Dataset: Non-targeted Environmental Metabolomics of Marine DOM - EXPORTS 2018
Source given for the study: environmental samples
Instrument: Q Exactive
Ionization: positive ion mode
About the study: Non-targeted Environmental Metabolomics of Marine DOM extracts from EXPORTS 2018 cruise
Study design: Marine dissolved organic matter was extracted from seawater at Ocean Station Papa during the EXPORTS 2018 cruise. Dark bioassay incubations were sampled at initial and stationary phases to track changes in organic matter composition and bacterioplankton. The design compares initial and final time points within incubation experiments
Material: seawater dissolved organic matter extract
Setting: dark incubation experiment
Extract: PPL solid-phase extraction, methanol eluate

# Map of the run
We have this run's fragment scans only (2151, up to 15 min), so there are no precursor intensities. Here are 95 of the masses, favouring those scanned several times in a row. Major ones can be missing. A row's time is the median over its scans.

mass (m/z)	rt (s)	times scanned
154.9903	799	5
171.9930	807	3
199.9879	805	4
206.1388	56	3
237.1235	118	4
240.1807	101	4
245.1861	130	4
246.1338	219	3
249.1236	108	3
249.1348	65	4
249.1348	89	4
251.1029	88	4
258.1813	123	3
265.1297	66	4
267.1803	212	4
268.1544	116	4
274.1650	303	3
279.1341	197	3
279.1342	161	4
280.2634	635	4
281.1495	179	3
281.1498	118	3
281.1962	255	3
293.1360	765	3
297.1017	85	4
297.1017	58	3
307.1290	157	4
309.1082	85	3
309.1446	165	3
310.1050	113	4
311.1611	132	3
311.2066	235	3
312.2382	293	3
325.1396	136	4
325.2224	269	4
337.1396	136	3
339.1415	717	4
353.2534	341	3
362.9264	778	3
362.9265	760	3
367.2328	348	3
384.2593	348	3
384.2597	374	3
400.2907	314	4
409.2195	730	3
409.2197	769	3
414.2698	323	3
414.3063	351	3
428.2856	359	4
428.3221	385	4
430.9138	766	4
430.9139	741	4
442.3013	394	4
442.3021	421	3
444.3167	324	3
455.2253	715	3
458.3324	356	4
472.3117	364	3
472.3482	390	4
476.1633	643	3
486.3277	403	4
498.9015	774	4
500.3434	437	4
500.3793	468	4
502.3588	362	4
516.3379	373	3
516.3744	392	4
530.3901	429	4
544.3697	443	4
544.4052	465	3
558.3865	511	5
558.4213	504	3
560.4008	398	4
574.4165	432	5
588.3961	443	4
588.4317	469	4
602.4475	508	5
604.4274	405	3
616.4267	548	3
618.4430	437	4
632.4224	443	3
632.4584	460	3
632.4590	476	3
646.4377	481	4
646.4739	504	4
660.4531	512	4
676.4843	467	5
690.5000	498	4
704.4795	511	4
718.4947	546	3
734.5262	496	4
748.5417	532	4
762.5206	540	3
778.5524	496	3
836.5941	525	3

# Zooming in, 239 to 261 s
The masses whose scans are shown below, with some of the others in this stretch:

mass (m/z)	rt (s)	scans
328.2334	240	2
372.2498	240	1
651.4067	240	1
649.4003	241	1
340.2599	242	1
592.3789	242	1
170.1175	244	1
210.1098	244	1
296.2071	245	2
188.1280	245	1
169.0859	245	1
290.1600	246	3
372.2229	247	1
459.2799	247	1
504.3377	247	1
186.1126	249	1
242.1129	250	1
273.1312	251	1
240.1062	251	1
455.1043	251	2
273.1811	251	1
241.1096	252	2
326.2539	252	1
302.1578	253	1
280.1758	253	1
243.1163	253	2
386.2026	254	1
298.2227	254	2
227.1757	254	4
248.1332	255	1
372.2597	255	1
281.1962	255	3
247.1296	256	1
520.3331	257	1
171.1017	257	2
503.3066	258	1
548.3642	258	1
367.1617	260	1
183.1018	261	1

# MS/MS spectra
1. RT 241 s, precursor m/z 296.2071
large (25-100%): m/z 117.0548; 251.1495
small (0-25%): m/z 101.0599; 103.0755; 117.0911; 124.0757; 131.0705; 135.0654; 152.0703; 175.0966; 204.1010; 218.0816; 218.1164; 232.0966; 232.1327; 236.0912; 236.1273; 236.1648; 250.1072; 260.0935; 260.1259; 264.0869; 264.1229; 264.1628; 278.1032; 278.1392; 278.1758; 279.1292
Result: Ion formula probably C13H30NO6+.
Assigned peaks:
  101.0599 C5H9O2+
  103.0755 C5H11O2+
  117.0548 C5H9O3+
  117.0911 C6H13O2+
  124.0757 C7H10NO+
  131.0705 C6H11O3+
  135.0654 C5H11O4+
  152.0703 C8H10NO2+
  251.1495 C11H23O6+ loss of C2H7N

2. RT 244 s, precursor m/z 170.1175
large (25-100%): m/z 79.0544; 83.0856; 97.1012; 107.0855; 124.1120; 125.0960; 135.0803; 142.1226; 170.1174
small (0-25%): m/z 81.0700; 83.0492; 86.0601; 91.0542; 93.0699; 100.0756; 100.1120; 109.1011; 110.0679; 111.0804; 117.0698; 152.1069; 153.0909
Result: Composition C9H16NO2+; not identified further.
Assigned peaks:
  79.0544 C6H7+ loss of C3H9NO2
  81.0700 C6H9+ loss of C3H7NO2
  83.0856 C6H11+ loss of C3H5NO2
  86.0601 C4H8NO+ loss of C5H8O
  93.0699 C7H9+ loss of C2H7NO2
  97.1012 C7H13+ loss of C2H3NO2
  100.0756 C5H10NO+ loss of C4H6O
  100.1120 C6H14N+ loss of C3H2O2
  107.0855 C8H11+ loss of CH5NO2
  109.1011 C8H13+ loss of CH3NO2
  111.0804 C7H11O+ loss of C2H5NO
  117.0698 C9H9+ loss of 2 H2O + NH3
  124.1120 C8H14N+ loss of CH2O2
  125.0960 C8H13O+ loss of CH3NO
  135.0803 C9H11O+ loss of H2O + NH3
  142.1226 C8H16NO+ loss of CO
  152.1069 C9H14NO+ loss of H2O
  153.0909 C9H13O2+ loss of NH3
  170.1174 precursor

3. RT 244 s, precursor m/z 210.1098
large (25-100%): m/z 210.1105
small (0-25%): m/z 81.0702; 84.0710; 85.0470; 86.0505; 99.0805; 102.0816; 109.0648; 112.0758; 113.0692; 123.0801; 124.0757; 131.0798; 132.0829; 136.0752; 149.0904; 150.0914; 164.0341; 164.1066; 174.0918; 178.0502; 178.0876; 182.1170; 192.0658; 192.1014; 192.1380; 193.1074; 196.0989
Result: Composition C9H17NNaO3+; not identified further. Another ion of the same compound would help confirm this.

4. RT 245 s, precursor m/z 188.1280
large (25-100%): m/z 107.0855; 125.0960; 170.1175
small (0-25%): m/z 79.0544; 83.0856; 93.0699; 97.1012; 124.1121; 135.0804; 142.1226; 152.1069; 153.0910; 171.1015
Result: Tentatively 9-amino-9-oxononanoic acid, NC(=O)CCCCCCCC(=O)O (C9H17NO3, [M+H]+). Class: Fatty Acyls.
Candidates for C9H17NO3 [M+H]+, with the chance of each:
  9-amino-9-oxononanoic acid, NC(=O)CCCCCCCC(=O)O (0.53)
  8-amino-7-oxononanoic acid, CC(N)C(=O)CCCCCC(=O)O (0.07)
  8-amino-2-methyl-8-oxooctanoic acid, CC(CCCCCC(N)=O)C(=O)O (0.05)
  other (0.35)
Assigned peaks:
  79.0544 C6H7+
  83.0856 C6H11+
  93.0699 C7H9+
  97.1012 C7H13+ loss of C2H5NO3
  107.0855 C8H11+
  124.1121 C8H14N+ loss of CH2O2 + H2O
  125.0960 C8H13O+ loss of CH5NO2
  135.0804 C9H11O+ loss of 2 H2O + NH3
  142.1226 C8H16NO+ loss of CH2O2
  152.1069 C9H14NO+ loss of 2 H2O
  153.0910 C9H13O2+ loss of H2O + NH3
  170.1175 C9H16NO2+ loss of H2O

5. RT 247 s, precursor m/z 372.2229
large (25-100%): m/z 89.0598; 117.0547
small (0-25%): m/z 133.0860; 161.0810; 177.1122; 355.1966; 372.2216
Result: [M+NH4]+ of C15H30O9, probably COC(=O)COCCOCCOCCOCCOCCOCCO. Class: Carboxylic acids and derivatives.
Candidates for C15H30O9 [M+NH4]+, with the chance of each:
  COC(=O)COCCOCCOCCOCCOCCOCCO (0.73)
  O=C(O)CCOCCOCCOCCOCCOCCOCCO (0.05)
  other (0.22)
Assigned peaks:
  89.0598 C4H9O2+
  117.0547 C5H9O3+
  133.0860 C6H13O3+
  161.0810 C7H13O4+
  177.1122 C8H17O4+
  355.1966 C15H31O9+ loss of NH3
  372.2216 precursor

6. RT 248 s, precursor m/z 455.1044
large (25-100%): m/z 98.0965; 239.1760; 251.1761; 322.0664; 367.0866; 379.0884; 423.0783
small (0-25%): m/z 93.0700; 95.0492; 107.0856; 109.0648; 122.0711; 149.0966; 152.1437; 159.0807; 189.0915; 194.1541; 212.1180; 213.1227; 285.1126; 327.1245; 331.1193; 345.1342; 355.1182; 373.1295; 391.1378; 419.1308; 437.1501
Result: Mass differences fit CH4O to 423.0783. Low-mass fragments fit 152.1437 C10H18N+, 149.0966 C10H13O+, 122.0711 C6H8N3+, 109.0648 C7H9O+, 107.0856 C8H11+, 98.0965 C6H12N+, 95.0492 C6H7O+, 93.0700 C7H9+.

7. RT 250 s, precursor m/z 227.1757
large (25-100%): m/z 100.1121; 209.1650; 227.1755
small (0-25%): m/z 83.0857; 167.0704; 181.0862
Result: C12H23N2O2+; most likely C12H22N2O2 as [M+H]+. No structure assigned.
Candidates for C12H22N2O2 [M+H]+, with the chance of each:
  1,8-diazacyclotetradecane-2,7-dione, O=C1CCCCC(=O)NCCCCCCN1 (0.47)
  other (0.53)
Assigned peaks:
  83.0857 C6H11+
  100.1121 C6H14N+
  209.1650 C12H21N2O+ loss of H2O
  227.1755 precursor

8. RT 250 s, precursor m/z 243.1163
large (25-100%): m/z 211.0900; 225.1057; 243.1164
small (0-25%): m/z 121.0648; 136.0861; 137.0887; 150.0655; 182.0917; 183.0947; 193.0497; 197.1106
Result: C11H19N2O2S+; most likely C11H18N2O2S as [M+H]+. No structure assigned.
Assigned peaks:
  183.0947 C9H15N2S+ loss of C2H4O2
  211.0900 C10H15N2OS+ loss of CH4O
  225.1057 C11H17N2OS+ loss of H2O
  243.1164 precursor

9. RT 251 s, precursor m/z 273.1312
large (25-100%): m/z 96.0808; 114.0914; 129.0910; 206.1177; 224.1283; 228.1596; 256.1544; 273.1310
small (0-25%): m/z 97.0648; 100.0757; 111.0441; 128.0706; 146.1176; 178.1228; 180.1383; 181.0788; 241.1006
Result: Ion formula probably C11H22NaO6+. Another ion of the same compound would help confirm this. Much of the strong signal is not assigned to this ion.

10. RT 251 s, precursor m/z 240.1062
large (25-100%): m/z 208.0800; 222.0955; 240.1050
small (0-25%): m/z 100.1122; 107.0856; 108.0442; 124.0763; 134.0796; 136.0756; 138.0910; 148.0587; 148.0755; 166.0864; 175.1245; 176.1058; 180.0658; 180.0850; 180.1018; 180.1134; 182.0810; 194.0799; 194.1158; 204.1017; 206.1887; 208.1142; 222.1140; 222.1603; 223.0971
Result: Ion formula probably C11H15N2O4+. What was isolated is the M+1 isotope of that ion.

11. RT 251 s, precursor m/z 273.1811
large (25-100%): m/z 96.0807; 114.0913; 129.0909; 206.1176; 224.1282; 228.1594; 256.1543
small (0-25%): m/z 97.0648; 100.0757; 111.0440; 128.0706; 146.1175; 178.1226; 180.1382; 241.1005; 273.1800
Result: C13H25N2O4+; most likely C13H24N2O4 as [M+H]+. No structure assigned. Class: Fatty Acyls.
Candidates for C13H24N2O4 [M+H]+, with the chance of each:
  COC(=O)CCCCCNC(=O)CCCCC(N)=O (in silico) (0.19)
  other (0.81)
Assigned peaks:
  96.0807 C6H10N+
  100.0757 C5H10NO+
  111.0440 C6H7O2+
  114.0913 C6H12NO+
  128.0706 C6H10NO2+
  129.0909 C7H13O2+
  146.1175 C7H16NO2+
  178.1226 C11H16NO+
  180.1382 C11H18NO+ loss of C2H7NO3
  206.1176 C12H16NO2+
  224.1282 C12H18NO3+
  228.1594 C12H22NO3+ loss of CH3NO
  256.1543 C13H22NO4+ loss of NH3
  273.1800 precursor

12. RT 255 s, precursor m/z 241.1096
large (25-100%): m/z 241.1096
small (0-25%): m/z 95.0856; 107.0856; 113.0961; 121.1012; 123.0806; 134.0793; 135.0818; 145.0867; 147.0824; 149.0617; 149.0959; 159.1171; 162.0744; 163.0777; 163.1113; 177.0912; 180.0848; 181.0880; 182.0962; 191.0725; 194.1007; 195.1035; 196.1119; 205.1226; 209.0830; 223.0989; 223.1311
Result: Mass differences fit H2O to 223.0989, CH4O to 209.0830, CH2O2 to 195.1035, C2H4O2 to 181.0880. Low-mass fragments fit 121.1012 C9H13+, 95.0856 C7H11+.

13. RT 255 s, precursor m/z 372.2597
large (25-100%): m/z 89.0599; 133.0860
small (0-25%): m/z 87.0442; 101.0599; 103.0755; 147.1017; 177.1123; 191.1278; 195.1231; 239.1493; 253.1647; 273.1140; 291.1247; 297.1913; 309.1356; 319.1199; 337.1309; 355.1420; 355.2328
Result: C16H38NO8+; most likely C16H34O8 as [M+NH4]+. No structure assigned. Class: Organooxygen compounds.
Candidates for C16H34O8 [M+NH4]+, with the chance of each:
  CC(CO)OCC(C)OCCOCCOCCOCCOCCO (in silico) (0.10)
  CC(O)COC(C)COCCOCCOCCOCCOCCO (in silico) (0.06)
  other (0.84)
Assigned peaks:
  87.0442 C4H7O2+
  89.0599 C4H9O2+
  101.0599 C5H9O2+
  103.0755 C5H11O2+
  133.0860 C6H13O3+
  147.1017 C7H15O3+
  177.1123 C8H17O4+
  191.1278 C9H19O4+
  239.1493 C10H23O6+
  297.1913 C13H29O7+ loss of C3H9NO
  355.2328 C16H35O8+ loss of NH3

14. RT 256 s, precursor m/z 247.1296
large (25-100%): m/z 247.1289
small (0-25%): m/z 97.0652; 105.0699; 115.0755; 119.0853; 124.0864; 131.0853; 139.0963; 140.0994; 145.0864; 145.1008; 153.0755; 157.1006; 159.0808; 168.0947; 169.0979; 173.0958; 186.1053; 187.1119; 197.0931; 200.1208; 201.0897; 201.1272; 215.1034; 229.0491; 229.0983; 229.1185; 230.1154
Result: Mass differences fit H2O to 229.1185, CH4O to 215.1034. Low-mass fragments fit 173.0958 C12H13O+, 153.0755 C5H13O5+, 145.0864 C7H13O3+, 115.0755 C6H11O2+, 97.0652 C6H9O+.

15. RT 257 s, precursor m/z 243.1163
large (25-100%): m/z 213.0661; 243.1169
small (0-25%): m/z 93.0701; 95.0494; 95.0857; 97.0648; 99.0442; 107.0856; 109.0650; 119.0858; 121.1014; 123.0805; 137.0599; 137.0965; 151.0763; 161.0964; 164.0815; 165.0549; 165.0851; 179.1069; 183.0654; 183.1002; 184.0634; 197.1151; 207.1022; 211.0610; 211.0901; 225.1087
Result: Ion formula probably C11H19N2O2S+. This scan alone may not settle the call.

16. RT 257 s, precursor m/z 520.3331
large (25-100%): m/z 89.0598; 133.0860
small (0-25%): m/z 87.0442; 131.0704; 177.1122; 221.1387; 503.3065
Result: C22H46O12, seen as [M+NH4]+. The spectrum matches undecaethylene glycol, OCCOCCOCCOCCOCCOCCOCCOCCOCCOCCOCCO (MSI level 2). Class: Organooxygen compounds.
Assigned peaks:
  87.0442 C4H7O2+
  89.0598 C4H9O2+
  131.0704 C6H11O3+
  133.0860 C6H13O3+
  177.1122 C8H17O4+
  221.1387 C10H21O5+
  503.3065 C22H47O12+ loss of NH3

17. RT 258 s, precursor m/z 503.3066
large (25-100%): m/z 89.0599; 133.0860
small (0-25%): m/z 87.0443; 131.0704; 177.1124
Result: Appears at about the same time as scan 16, and the two masses fit one molecule, C22H46O12, as [M+NH4]+ there and [M+H]+ here. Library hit: undecaethylene glycol; C22H46O12; [M+H]+; OCCOCCOCCOCCOCCOCCOCCOCCOCCOCCOCCO. Stereochemistry is not determined. Compound class: Organic oxygen compounds > Organooxygen compounds.
Assigned peaks:
  87.0443 C4H7O2+
  89.0599 C4H9O2+
  131.0704 C6H11O3+
  133.0860 C6H13O3+
  177.1124 C8H17O4+

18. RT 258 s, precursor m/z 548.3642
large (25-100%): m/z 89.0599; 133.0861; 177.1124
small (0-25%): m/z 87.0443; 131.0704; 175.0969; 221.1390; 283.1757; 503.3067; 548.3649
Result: C24H54NO12+; most likely C24H50O12 as [M+NH4]+. No structure assigned. Class: Organooxygen compounds.
Candidates for C24H50O12 [M+NH4]+, with the chance of each:
  CCOCCOCCOCCOCCOCCOCCOCCOCCOCCOCCOCCO (in silico) (0.13)
  other (0.87)
Assigned peaks:
  87.0443 C4H7O2+
  89.0599 C4H9O2+
  131.0704 C6H11O3+
  133.0861 C6H13O3+
  177.1124 C8H17O4+
  221.1390 C10H21O5+
  503.3067 C22H47O12+ loss of C2H7N
  548.3649 precursor

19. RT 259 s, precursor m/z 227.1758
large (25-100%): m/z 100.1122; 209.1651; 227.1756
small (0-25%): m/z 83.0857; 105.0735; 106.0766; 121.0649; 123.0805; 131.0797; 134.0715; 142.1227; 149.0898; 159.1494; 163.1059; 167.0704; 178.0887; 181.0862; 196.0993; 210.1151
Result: Tentatively N-(6-acetamidohexyl)but-2-enamide, CC=CC(=O)NCCCCCCNC(C)=O (C12H22N2O2, [M+H]+). This scan alone may not settle the call.
Candidates for C12H22N2O2 [M+H]+, with the chance of each:
  N-(6-acetamidohexyl)but-2-enamide, CC=CC(=O)NCCCCCCNC(C)=O (0.56)
  N-(6-acetamidohexyl)-2-methylprop-2-enamide, C=C(C)C(=O)NCCCCCCNC(C)=O (0.11)
  other (0.33)
Assigned peaks:
  100.1122 C6H14N+
  142.1227 C8H16NO+ loss of C4H7NO
  159.1494 C8H19N2O+ loss of C4H4O
  209.1651 C12H21N2O+ loss of H2O
  227.1756 precursor

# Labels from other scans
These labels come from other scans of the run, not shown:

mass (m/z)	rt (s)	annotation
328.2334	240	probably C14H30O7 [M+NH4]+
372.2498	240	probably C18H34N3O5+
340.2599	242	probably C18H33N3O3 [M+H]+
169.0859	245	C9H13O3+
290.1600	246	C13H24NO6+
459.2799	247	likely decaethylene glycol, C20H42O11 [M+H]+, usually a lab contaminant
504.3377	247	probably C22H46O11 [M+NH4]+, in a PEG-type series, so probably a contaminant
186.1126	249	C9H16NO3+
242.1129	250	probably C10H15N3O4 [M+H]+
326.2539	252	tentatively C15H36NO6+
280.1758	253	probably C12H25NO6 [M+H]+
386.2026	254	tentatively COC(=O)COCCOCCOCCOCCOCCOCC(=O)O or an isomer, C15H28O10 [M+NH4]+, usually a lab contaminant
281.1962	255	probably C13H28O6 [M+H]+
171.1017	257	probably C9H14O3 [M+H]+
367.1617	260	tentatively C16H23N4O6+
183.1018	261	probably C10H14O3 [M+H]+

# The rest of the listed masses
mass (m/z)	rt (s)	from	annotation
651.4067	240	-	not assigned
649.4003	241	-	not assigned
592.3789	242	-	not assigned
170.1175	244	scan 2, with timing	probably [M+H-H2O]+ of the molecule that gives 188.1280 (tentatively 9-amino-9-oxononanoic acid)
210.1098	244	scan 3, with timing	probably [M+Na]+ of the molecule that gives 188.1280 (tentatively 9-amino-9-oxononanoic acid)
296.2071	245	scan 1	tentatively C13H30NO6+
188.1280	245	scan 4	tentatively 9-amino-9-oxononanoic acid, C9H17NO3 [M+H]+
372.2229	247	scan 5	likely COC(=O)COCCOCCOCCOCCOCCOCCO, C15H30O9 [M+NH4]+, usually a lab contaminant
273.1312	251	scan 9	tentatively C11H22NaO6+ (the spectrum may be mixed)
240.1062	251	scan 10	perhaps an isotope peak of C11H15N2O4+
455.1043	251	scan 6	not assigned
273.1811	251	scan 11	probably C13H24N2O4 [M+H]+
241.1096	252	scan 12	not assigned
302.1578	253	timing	probably [M+Na]+ of the molecule that gives 280.1758 (C12H25NO6)
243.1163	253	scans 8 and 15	probably C11H18N2O2S [M+H]+
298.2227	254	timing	probably [M+NH4]+ of the molecule that gives 281.1962 (C13H28O6)
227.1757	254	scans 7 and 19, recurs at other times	tentatively N-(6-acetamidohexyl)but-2-enamide, C12H22N2O2 [M+H]+ (perhaps background, or a peak's tail)
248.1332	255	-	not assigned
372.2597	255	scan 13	probably C16H34O8 [M+NH4]+
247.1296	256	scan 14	not assigned
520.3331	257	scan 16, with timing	probably [M+NH4]+ of the molecule that gives 503.3066 (putatively undecaethylene glycol), usually a lab contaminant
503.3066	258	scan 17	putatively undecaethylene glycol, C22H46O12 [M+H]+, usually a lab contaminant
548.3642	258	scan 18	probably C24H50O12 [M+NH4]+, in a PEG-type series, so probably a contaminant

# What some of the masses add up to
- At 245 s, 3 masses probably come from one molecule, tentatively 9-amino-9-oxononanoic acid (C9H17NO3): 188.1280 [M+H]+, 210.1098 [M+Na]+ and 170.1175 [M+H-H2O]+.
- At 253 s, 2 masses probably come from one molecule, C12H25NO6: 280.1758 [M+H]+ and 302.1578 [M+Na]+.
- At 255 s, 2 masses probably come from one molecule, C13H28O6: 281.1962 [M+H]+ and 298.2227 [M+NH4]+.
- At 258 s, 2 masses probably come from one molecule, putatively undecaethylene glycol (C22H46O12), usually a lab contaminant: 503.3066 [M+H]+ and 520.3331 [M+NH4]+.